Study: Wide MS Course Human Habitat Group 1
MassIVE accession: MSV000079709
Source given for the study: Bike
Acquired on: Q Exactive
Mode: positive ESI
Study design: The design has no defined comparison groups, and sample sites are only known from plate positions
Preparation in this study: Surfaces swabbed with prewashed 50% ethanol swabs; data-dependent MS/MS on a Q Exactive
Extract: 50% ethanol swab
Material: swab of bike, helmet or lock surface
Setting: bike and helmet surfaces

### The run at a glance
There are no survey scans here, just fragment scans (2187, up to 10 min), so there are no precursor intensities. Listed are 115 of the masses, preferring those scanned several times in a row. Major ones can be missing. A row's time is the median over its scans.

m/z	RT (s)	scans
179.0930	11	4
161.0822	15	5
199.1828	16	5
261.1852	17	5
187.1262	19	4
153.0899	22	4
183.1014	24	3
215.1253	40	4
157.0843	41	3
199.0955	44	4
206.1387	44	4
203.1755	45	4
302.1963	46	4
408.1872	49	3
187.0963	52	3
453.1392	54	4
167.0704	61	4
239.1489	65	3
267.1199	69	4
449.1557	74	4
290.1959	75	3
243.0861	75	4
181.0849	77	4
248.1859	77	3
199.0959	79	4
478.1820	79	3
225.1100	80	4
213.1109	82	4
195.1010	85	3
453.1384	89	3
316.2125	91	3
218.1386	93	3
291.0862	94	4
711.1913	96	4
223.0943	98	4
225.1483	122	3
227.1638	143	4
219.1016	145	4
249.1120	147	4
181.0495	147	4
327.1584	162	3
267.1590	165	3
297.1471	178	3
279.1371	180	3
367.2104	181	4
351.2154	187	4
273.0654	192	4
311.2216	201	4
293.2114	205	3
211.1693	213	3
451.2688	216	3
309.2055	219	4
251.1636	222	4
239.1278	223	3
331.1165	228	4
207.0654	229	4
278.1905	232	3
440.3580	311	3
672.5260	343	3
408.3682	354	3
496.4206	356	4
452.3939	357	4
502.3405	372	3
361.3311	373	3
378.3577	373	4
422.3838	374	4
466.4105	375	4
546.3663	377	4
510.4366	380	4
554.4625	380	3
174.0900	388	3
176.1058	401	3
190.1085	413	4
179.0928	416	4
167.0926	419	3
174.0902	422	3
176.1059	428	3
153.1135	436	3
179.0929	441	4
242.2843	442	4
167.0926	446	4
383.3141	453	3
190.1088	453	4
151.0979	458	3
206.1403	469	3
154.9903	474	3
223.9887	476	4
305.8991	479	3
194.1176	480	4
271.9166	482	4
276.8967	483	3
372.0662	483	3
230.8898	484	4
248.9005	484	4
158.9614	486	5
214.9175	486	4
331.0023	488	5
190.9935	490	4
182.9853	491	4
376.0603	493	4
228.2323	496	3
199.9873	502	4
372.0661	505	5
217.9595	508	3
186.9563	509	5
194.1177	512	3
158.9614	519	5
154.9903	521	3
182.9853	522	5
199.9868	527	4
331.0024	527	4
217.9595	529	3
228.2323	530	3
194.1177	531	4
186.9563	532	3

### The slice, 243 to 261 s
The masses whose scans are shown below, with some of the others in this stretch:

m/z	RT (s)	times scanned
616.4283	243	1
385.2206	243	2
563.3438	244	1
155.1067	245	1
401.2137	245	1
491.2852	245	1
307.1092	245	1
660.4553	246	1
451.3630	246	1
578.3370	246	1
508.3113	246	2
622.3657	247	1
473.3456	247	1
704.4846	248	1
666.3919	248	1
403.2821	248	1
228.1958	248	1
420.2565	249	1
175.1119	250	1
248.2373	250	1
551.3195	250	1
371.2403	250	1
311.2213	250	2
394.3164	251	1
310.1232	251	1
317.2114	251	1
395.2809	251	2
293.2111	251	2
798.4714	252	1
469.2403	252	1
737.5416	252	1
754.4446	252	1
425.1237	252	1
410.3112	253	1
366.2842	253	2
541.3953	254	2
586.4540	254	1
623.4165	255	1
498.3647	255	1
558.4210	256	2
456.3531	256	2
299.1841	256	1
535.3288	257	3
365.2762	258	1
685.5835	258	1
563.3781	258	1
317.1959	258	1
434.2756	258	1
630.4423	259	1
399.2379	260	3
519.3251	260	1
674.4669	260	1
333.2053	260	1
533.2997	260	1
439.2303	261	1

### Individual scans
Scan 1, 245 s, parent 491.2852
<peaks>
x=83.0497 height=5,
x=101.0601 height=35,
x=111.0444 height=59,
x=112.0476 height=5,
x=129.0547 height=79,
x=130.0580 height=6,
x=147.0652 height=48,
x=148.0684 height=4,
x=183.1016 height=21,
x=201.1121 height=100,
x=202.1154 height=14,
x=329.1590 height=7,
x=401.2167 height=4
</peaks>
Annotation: [M+H]+ of C24H42O10, probably O=C(CCCCC(=O)OCCCCOC(=O)CCCCC(=O)OCCCCO)OCCCCO. Likely class: Carboxylic acids and derivatives.
Chance of each structure for C24H42O10 [M+H]+:
- O=C(CCCCC(=O)OCCCCOC(=O)CCCCC(=O)OCCCCO)OCCCCO, p=72%
- other, p=28%
Fragment ions:
- m/z 83.0497 C5H7O+
- m/z 101.0601 C5H9O2+
- m/z 111.0444 C6H7O2+
- m/z 129.0547 C6H9O3+
- m/z 147.0652 C6H11O4+
- m/z 183.1016 C10H15O3+
- m/z 201.1121 C10H17O4+
- m/z 329.1590 C16H25O7+
- m/z 401.2167 C20H33O8+ (loss of C4H10O2)

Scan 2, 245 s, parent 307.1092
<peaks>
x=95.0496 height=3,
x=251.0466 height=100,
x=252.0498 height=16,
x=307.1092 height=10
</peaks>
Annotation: Likely formula C16H19O4P ([M+H]+, ion C16H20O4P+).
Chance of each structure for C16H19O4P [M+H]+:
- butyl diphenyl phosphate, CCCCOP(=O)(Oc1ccccc1)Oc1ccccc1, p=37%
- butan-2-yl diphenyl phosphate, CCC(C)OP(=O)(Oc1ccccc1)Oc1ccccc1, p=6%
- other, p=57%
Fragment ions:
- m/z 251.0466 C12H12O4P+ (loss of C4H8)
- m/z 307.1092 precursor

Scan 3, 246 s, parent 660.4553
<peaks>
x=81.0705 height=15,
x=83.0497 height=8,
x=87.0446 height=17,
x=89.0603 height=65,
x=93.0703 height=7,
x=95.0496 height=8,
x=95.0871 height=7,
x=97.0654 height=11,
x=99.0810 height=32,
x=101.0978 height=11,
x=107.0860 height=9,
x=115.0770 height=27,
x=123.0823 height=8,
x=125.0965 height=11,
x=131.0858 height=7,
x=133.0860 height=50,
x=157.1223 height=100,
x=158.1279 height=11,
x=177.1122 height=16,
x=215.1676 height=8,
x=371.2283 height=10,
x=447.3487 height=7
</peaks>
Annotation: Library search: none. Formula: undetermined. By mass alone: 157.1223 C9H17O2+, 133.0860 C6H13O3+, 131.0858 C10H11+, 125.0965 C8H13O+, 107.0860 C8H11+, 99.0810 C6H11O+, 97.0654 C6H9O+, 95.0496 C6H7O+, 93.0703 C7H9+, 89.0603 C4H9O2+, 87.0446 C4H7O2+, 83.0497 C5H7O+, 81.0705 C6H9+. Possible markers: 133.0860 (polyethylene glycol unit), 89.0603 (polyethylene glycol unit).

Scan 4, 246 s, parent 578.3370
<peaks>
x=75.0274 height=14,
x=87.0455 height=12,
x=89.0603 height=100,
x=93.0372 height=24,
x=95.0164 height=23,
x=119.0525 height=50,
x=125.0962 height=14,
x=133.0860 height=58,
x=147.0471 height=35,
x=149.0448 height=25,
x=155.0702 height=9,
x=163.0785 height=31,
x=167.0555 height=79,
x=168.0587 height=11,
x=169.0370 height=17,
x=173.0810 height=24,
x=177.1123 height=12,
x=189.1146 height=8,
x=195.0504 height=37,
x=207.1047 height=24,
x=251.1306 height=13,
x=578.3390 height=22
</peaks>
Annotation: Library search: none. Ranked ion formulas (unconfirmed): C28H52NO9S+, score 0.11. By mass alone: 173.0810 C8H13O4+, 155.0702 C8H11O3+, 149.0448 C5H9O5+, 133.0860 C6H13O3+, 125.0962 C8H13O+, 89.0603 C4H9O2+. Possible markers: 133.0860 (polyethylene glycol unit), 89.0603 (polyethylene glycol unit).

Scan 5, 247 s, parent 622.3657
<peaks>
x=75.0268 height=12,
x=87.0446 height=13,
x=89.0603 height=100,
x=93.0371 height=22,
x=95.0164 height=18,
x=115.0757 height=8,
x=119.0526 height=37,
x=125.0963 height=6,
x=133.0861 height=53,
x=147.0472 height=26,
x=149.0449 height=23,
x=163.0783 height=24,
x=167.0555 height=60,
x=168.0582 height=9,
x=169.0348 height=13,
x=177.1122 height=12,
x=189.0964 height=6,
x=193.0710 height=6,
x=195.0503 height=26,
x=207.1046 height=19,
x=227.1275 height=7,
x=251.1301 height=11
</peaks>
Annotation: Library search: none. Formula: undetermined. By mass alone: 149.0449 C5H9O5+, 133.0861 C6H13O3+, 125.0963 C8H13O+, 115.0757 C6H11O2+, 89.0603 C4H9O2+, 87.0446 C4H7O2+. Possible markers: 133.0861 (polyethylene glycol unit), 89.0603 (polyethylene glycol unit).

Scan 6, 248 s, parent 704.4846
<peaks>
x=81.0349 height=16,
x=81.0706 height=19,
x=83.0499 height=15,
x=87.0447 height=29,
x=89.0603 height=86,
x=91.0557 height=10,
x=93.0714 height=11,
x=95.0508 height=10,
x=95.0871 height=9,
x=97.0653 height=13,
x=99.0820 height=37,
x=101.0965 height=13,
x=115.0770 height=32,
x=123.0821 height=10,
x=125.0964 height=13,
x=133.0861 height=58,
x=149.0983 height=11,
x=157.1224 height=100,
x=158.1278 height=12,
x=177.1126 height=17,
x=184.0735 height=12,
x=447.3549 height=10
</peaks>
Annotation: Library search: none. Formula: undetermined. By mass alone: 157.1224 C9H17O2+, 133.0861 C6H13O3+, 125.0964 C8H13O+, 101.0965 C6H13O+, 97.0653 C6H9O+, 89.0603 C4H9O2+, 87.0447 C4H7O2+. Possible markers: 133.0861 (polyethylene glycol unit), 89.0603 (polyethylene glycol unit).

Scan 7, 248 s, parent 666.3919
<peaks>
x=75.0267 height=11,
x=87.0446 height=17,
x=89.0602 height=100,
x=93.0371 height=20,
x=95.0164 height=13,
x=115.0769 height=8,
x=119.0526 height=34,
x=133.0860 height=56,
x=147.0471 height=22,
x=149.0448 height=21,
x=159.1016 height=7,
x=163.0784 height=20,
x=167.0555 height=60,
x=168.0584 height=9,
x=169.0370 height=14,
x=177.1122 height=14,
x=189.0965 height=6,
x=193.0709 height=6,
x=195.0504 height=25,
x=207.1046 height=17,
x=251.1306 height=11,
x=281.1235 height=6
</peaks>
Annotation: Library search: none. Formula: undetermined. By mass alone: 159.1016 C8H15O3+, 149.0448 C5H9O5+, 133.0860 C6H13O3+, 89.0602 C4H9O2+, 87.0446 C4H7O2+. Possible markers: 133.0860 (polyethylene glycol unit), 89.0602 (polyethylene glycol unit).

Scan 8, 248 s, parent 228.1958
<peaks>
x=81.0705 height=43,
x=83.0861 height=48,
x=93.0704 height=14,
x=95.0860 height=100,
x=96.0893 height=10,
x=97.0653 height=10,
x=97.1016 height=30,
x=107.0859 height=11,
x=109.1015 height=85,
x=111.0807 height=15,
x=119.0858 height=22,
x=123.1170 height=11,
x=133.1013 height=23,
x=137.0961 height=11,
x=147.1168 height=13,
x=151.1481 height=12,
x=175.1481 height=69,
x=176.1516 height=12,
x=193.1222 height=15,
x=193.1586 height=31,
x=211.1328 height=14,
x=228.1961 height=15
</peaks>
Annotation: Composition C13H26NO2+; not identified further. Likely class: Fatty Acyls.
Fragment ions:
- m/z 81.0705 C6H9+
- m/z 83.0861 C6H11+
- m/z 93.0704 C7H9+
- m/z 95.0860 C7H11+
- m/z 97.0653 C6H9O+
- m/z 97.1016 C7H13+
- m/z 107.0859 C8H11+
- m/z 109.1015 C8H13+
- m/z 111.0807 C7H11O+
- m/z 119.0858 C9H11+
- m/z 123.1170 C9H15+
- m/z 133.1013 C10H13+
- m/z 147.1168 C11H15+
- m/z 151.1481 C11H19+ (loss of C2H7NO2)
- m/z 175.1481 C13H19+ (loss of 2 H2O + NH3)
- m/z 193.1586 C13H21O+ (loss of H2O + NH3)
- m/z 228.1961 precursor

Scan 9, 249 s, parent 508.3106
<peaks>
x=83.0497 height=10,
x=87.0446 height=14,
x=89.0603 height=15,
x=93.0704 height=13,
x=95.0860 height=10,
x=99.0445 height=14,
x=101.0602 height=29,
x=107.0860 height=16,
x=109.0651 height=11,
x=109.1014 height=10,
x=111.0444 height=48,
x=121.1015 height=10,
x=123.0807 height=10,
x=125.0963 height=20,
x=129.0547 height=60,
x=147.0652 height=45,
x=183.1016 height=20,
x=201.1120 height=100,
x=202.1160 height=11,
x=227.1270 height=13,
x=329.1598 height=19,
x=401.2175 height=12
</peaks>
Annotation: Comes out with scan 1, and the two masses fit one molecule, C24H42O10, as [M+H]+ there and [M+NH4]+ here. So this ion is probably C24H46NO10+.
Chance of each structure for C24H42O10 [M+NH4]+:
- O=C(CCCCC(=O)OCCCCOC(=O)CCCCC(=O)OCCCCO)OCCCCO, p=16%
- other, p=84%
Fragment ions:
- m/z 83.0497 C5H7O+
- m/z 87.0446 C4H7O2+
- m/z 89.0603 C4H9O2+
- m/z 93.0704 C7H9+
- m/z 95.0860 C7H11+
- m/z 99.0445 C5H7O2+
- m/z 101.0602 C5H9O2+
- m/z 107.0860 C8H11+
- m/z 109.0651 C7H9O+
- m/z 109.1014 C8H13+
- m/z 111.0444 C6H7O2+
- m/z 121.1015 C9H13+
- m/z 123.0807 C8H11O+
- m/z 125.0963 C8H13O+
- m/z 129.0547 C6H9O3+
- m/z 147.0652 C6H11O4+
- m/z 183.1016 C10H15O3+
- m/z 201.1120 C10H17O4+

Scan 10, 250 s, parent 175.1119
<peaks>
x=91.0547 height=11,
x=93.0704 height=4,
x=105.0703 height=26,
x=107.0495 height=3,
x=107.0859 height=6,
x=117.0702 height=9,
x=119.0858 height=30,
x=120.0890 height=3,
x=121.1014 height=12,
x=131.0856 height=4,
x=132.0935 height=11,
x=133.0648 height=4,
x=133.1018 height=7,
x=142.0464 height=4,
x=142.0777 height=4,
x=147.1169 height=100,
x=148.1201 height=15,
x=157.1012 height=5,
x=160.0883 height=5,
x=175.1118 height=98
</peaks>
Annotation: Composition C12H15O+; not identified further.
Fragment ions:
- m/z 91.0547 C7H7+ (loss of C5H8O)
- m/z 93.0704 C7H9+ (loss of C5H6O)
- m/z 105.0703 C8H9+ (loss of C4H6O)
- m/z 107.0859 C8H11+ (loss of C4H4O)
- m/z 117.0702 C9H9+ (loss of C3H6O)
- m/z 119.0858 C9H11+ (loss of C3H4O)
- m/z 121.1014 C9H13+ (loss of C3H2O)
- m/z 132.0935 C10H12+•
- m/z 133.1018 C10H13+ (loss of C2H2O)
- m/z 147.1169 C11H15+ (loss of CO)
- m/z 157.1012 C12H13+ (loss of H2O)
- m/z 175.1118 precursor

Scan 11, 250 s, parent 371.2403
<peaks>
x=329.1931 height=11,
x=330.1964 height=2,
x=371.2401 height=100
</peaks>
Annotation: Likely formula C18H36O6 ([M+Na]+, ion C18H36NaO6+).
Fragment ions:
- m/z 329.1931 C15H30NaO6+ (loss of C3H6)
- m/z 371.2401 precursor

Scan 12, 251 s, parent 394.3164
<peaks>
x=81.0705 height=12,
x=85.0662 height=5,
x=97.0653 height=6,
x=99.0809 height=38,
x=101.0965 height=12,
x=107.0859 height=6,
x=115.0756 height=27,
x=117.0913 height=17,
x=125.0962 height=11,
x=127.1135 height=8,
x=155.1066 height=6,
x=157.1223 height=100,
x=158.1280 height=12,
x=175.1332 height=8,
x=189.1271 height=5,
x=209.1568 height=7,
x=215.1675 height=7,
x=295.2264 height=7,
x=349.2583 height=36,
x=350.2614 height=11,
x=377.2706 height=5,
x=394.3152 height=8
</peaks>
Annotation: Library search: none. Ranked ion formulas (unconfirmed): C20H44NO6+, score 0.75. Assuming C20H44NO6+: fragments: 349.2583 C18H37O6+, 295.2264 C18H31O3+, 189.1271 C13H17O+, 175.1332 C9H19O3+, 157.1223 C9H17O2+, 155.1066 C9H15O2+, 125.0962 C8H13O+, 117.0913 C6H13O2+, 115.0756 C6H11O2+, 107.0859 C8H11+, 101.0965 C6H13O+, 99.0809 C6H11O+, 97.0653 C6H9O+, 81.0705 C6H9+. Mass differences fit C2H7N to 349.2583.

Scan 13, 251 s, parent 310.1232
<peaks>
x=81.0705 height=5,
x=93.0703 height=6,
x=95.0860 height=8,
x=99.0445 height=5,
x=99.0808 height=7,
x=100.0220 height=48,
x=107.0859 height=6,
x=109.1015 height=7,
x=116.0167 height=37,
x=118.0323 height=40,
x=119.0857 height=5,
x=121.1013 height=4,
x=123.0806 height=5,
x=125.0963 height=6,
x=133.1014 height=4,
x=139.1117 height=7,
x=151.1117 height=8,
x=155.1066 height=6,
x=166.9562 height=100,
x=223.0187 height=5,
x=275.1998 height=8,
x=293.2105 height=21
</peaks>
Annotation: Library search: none. Formula: undetermined. By mass alone: 155.1066 C9H15O2+, 151.1117 C10H15O+, 139.1117 C9H15O+, 125.0963 C8H13O+, 123.0806 C8H11O+, 109.1015 C8H13+, 107.0859 C8H11+, 99.0808 C6H11O+, 99.0445 C5H7O2+, 95.0860 C7H11+, 93.0703 C7H9+.

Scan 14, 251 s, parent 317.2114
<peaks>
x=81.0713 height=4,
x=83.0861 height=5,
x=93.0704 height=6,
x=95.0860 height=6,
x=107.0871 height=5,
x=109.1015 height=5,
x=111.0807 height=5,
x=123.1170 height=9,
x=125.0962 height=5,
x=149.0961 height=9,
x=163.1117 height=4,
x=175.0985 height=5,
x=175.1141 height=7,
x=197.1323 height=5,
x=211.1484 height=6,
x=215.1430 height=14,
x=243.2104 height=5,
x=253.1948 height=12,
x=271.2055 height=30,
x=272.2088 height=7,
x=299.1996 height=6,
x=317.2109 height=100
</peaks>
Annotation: Composition C20H29O3+; not identified further.
Fragment ions:
- m/z 83.0861 C6H11+
- m/z 93.0704 C7H9+
- m/z 95.0860 C7H11+
- m/z 109.1015 C8H13+
- m/z 111.0807 C7H11O+
- m/z 123.1170 C9H15+
- m/z 125.0962 C8H13O+
- m/z 149.0961 C10H13O+
- m/z 163.1117 C11H15O+
- m/z 197.1323 C15H17+
- m/z 211.1484 C16H19+
- m/z 215.1430 C15H19O+
- m/z 243.2104 C18H27+ (loss of C2H2O3)
- m/z 253.1948 C19H25+ (loss of CH2O2 + H2O)
- m/z 271.2055 C19H27O+ (loss of CH2O2)
- m/z 317.2109 precursor

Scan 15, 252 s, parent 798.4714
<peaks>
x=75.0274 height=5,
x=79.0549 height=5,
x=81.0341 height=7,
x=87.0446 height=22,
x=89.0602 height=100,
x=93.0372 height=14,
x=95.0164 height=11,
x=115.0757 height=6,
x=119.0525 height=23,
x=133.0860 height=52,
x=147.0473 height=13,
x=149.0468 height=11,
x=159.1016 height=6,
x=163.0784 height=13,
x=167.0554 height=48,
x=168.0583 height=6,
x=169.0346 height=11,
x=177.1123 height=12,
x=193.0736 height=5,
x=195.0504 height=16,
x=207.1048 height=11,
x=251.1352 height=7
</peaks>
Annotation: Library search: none. Formula: undetermined. By mass alone: 159.1016 C8H15O3+, 133.0860 C6H13O3+, 115.0757 C6H11O2+, 89.0602 C4H9O2+, 87.0446 C4H7O2+, 81.0341 C5H5O+. Possible markers: 133.0860 (polyethylene glycol unit), 89.0602 (polyethylene glycol unit).

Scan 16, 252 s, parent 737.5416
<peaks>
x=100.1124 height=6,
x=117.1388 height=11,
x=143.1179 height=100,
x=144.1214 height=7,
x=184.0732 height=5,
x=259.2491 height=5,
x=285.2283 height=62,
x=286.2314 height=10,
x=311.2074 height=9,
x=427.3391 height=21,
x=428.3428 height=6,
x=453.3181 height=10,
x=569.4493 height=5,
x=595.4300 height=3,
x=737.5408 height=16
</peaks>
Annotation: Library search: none. Formula: undetermined. By mass alone: 143.1179 C7H15N2O+, 117.1388 C6H17N2+, 100.1124 C6H14N+.

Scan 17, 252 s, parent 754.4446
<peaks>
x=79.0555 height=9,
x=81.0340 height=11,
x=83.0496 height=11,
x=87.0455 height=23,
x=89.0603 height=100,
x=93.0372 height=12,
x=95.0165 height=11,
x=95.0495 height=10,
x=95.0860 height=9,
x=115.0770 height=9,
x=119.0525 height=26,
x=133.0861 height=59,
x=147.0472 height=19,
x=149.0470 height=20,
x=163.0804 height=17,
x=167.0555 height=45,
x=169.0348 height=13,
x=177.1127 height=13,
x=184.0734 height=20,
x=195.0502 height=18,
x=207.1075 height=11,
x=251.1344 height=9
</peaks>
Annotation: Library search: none. Formula: undetermined. By mass alone: 133.0861 C6H13O3+, 95.0860 C7H11+, 95.0495 C6H7O+, 89.0603 C4H9O2+, 83.0496 C5H7O+, 81.0340 C5H5O+. Possible markers: 133.0861 (polyethylene glycol unit), 89.0603 (polyethylene glycol unit).

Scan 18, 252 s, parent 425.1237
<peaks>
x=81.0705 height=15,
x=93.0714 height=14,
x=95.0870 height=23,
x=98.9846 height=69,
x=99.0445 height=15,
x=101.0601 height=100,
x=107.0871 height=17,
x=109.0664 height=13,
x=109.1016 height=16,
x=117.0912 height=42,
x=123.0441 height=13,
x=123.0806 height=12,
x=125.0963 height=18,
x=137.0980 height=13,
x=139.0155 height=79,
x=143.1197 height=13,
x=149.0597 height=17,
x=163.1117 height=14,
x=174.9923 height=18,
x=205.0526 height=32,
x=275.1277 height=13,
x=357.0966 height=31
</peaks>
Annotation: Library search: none. Formula: undetermined. By mass alone: 163.1117 C11H15O+, 125.0963 C8H13O+, 123.0806 C8H11O+, 123.0441 C7H7O2+, 117.0912 C6H13O2+, 109.1016 C8H13+, 101.0601 C5H9O2+, 99.0445 C5H7O2+, 81.0705 C6H9+.

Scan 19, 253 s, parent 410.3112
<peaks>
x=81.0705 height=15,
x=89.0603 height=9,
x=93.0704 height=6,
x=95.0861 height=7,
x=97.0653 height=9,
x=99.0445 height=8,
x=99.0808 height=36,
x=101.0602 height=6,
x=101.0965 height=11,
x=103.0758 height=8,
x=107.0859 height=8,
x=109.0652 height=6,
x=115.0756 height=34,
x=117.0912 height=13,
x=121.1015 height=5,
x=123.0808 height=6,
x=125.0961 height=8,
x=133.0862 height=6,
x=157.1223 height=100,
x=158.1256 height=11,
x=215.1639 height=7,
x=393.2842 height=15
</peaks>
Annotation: Formula C20H40O7 ([M+NH4]+), rings plus double bonds: 1. No structure assigned.
Fragment ions:
- m/z 81.0705 C6H9+
- m/z 89.0603 C4H9O2+
- m/z 93.0704 C7H9+
- m/z 95.0861 C7H11+
- m/z 97.0653 C6H9O+
- m/z 99.0445 C5H7O2+
- m/z 99.0808 C6H11O+
- m/z 101.0602 C5H9O2+
- m/z 101.0965 C6H13O+
- m/z 103.0758 C5H11O2+
- m/z 107.0859 C8H11+
- m/z 109.0652 C7H9O+
- m/z 115.0756 C6H11O2+
- m/z 117.0912 C6H13O2+
- m/z 121.1015 C9H13+
- m/z 123.0808 C8H11O+
- m/z 125.0961 C8H13O+
- m/z 133.0862 C6H13O3+
- m/z 157.1223 C9H17O2+
- m/z 215.1639 C12H23O3+
- m/z 393.2842 C20H41O7+ (loss of NH3)

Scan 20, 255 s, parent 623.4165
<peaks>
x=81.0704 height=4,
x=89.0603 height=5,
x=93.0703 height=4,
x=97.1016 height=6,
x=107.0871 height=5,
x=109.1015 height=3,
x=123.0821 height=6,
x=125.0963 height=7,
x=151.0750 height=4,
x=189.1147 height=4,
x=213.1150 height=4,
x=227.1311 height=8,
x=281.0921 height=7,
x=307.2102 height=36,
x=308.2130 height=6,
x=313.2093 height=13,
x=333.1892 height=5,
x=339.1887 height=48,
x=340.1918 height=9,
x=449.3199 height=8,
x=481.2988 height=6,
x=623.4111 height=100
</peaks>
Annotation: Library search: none. Formula: undetermined. By mass alone: 125.0963 C8H13O+, 109.1015 C8H13+, 97.1016 C7H13+, 93.0703 C7H9+, 89.0603 C4H9O2+, 81.0704 C6H9+.

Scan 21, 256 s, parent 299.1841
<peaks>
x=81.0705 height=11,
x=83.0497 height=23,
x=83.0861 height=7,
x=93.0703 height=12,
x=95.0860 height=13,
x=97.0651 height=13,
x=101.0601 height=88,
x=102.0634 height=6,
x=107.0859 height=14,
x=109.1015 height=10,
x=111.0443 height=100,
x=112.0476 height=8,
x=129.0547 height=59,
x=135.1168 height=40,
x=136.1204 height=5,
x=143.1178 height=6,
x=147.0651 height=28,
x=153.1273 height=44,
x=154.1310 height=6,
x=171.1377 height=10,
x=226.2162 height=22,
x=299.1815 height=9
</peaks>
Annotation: Composition C16H27O5+; not identified further.
Fragment ions:
- m/z 81.0705 C6H9+
- m/z 83.0497 C5H7O+
- m/z 83.0861 C6H11+
- m/z 93.0703 C7H9+
- m/z 95.0860 C7H11+
- m/z 97.0651 C6H9O+
- m/z 101.0601 C5H9O2+
- m/z 107.0859 C8H11+
- m/z 109.1015 C8H13+
- m/z 111.0443 C6H7O2+
- m/z 129.0547 C6H9O3+
- m/z 135.1168 C10H15+
- m/z 147.0651 C6H11O4+
- m/z 153.1273 C10H17O+
- m/z 171.1377 C10H19O2+

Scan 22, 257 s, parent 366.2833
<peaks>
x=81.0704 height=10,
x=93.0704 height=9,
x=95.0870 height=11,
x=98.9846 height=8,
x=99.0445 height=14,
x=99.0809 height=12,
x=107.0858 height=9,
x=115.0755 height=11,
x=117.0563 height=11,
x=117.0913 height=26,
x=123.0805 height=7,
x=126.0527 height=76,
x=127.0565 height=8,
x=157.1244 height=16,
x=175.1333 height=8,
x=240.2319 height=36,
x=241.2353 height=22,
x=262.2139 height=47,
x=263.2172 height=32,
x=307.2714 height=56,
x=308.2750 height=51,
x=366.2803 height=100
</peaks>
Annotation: Appears at about the same time as scan 11, and the two masses fit one molecule, C18H36O6, as [M+Na]+ there and [M+NH4]+ here. Without that clue: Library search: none. Formula: undetermined. By mass alone: 123.0805 C8H11O+, 117.0913 C6H13O2+, 115.0755 C6H11O2+, 107.0858 C8H11+, 99.0809 C6H11O+, 99.0445 C5H7O2+, 93.0704 C7H9+, 81.0704 C6H9+.

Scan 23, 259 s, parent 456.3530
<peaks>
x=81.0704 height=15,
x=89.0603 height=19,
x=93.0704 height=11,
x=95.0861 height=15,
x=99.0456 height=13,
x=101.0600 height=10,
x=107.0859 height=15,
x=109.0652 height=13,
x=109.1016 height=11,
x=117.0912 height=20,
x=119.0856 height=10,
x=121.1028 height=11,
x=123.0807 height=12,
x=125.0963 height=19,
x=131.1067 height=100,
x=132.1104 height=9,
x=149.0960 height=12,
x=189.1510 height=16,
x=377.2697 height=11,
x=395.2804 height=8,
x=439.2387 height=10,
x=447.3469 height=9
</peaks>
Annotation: Likely formula C22H46O8 ([M+NH4]+, ion C22H50NO8+). Likely class: Organooxygen compounds. A better scan would help confirm this.
Chance of each structure for C22H46O8 [M+NH4]+:
- COCC(C)OCC(C)OCC(C)OCC(C)OCC(C)OCC(C)OCC(C)O, p=20%
- COC(C)COC(C)COC(C)COC(C)COC(C)COC(C)COC(C)CO, p=6%
- CC(O)CCOC(C)COC(C)COC(C)COC(C)COC(C)COC(C)CO, p=3%
- other, p=71%
Fragment ions:
- m/z 81.0704 C6H9+
- m/z 89.0603 C4H9O2+
- m/z 93.0704 C7H9+
- m/z 95.0861 C7H11+
- m/z 101.0600 C5H9O2+
- m/z 107.0859 C8H11+
- m/z 109.0652 C7H9O+
- m/z 109.1016 C8H13+
- m/z 117.0912 C6H13O2+
- m/z 119.0856 C9H11+
- m/z 123.0807 C8H11O+
- m/z 125.0963 C8H13O+
- m/z 131.1067 C7H15O2+
- m/z 149.0960 C10H13O+
- m/z 189.1510 C13H19N+•

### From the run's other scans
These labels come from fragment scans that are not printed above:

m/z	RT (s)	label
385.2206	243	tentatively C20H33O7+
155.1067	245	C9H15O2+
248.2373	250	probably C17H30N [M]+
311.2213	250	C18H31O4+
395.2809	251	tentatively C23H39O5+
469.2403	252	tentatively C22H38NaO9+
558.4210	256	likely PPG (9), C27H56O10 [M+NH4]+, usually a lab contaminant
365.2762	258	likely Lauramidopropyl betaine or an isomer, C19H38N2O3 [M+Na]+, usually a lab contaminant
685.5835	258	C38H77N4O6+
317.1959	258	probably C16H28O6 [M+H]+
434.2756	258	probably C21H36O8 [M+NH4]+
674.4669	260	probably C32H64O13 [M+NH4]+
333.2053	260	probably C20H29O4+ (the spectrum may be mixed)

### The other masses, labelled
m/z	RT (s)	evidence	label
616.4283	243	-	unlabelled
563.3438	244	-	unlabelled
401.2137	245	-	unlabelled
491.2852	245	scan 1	likely O=C(CCCCC(=O)OCCCCOC(=O)CCCCC(=O)OCCCCO)OCCCCO, C24H42O10 [M+H]+, usually a lab contaminant
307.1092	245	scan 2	probably C16H19O4P [M+H]+
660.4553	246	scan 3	unlabelled
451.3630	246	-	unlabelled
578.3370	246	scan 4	unlabelled
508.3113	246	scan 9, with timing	probably [M+NH4]+ of the molecule that gives 491.2852 (C24H42O10), usually a lab contaminant
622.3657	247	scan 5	unlabelled
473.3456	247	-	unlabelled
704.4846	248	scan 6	unlabelled
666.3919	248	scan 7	unlabelled
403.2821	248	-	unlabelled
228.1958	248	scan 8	C13H26NO2+
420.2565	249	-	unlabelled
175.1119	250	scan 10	C12H15O+
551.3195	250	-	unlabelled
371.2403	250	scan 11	probably C18H36O6 [M+Na]+
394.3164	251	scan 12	unlabelled
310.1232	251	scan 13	unlabelled
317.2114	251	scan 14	C20H29O3+
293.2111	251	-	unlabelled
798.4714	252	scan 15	unlabelled
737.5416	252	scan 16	unlabelled
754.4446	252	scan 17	unlabelled
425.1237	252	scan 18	unlabelled
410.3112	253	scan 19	probably C20H40O7 [M+NH4]+
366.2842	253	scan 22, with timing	probably [M+NH4]+ of the molecule that gives 371.2403 (C18H36O6)
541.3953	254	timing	probably [M+H]+ of the molecule that gives 558.4210 (likely PPG (9)), usually a lab contaminant
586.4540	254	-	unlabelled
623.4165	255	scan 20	unlabelled
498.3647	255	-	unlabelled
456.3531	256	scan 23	probably C22H46O8 [M+NH4]+
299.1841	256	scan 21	C16H27O5+
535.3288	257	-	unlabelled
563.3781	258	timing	probably [M+Na]+ of the molecule that gives 558.4210 (likely PPG (9)), usually a lab contaminant
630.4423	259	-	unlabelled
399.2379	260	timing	probably [M+H-H2O]+ of the molecule that gives 434.2756 (C21H36O8)
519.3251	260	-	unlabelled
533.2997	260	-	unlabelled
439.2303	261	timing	probably [M+Na]+ of the molecule that gives 434.2756 (C21H36O8)

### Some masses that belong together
- At 245 s, 2 masses probably come from one molecule, likely O=C(CCCCC(=O)OCCCCOC(=O)CCCCC(=O)OCCCCO)OCCCCO (C24H42O10), usually a lab contaminant: 491.2852 [M+H]+ and 508.3113 [M+NH4]+.
- At 250 s, 2 masses probably come from one molecule, C18H36O6: 371.2403 [M+Na]+ and 366.2842 [M+NH4]+.
- At 256 s, 3 masses probably come from one molecule, likely PPG (9) (C27H56O10), usually a lab contaminant: 558.4210 [M+NH4]+, 541.3953 [M+H]+ and 563.3781 [M+Na]+.
- At 258 s, 3 masses probably come from one molecule, C21H36O8: 434.2756 [M+NH4]+, 439.2303 [M+Na]+ and 399.2379 [M+H-H2O]+.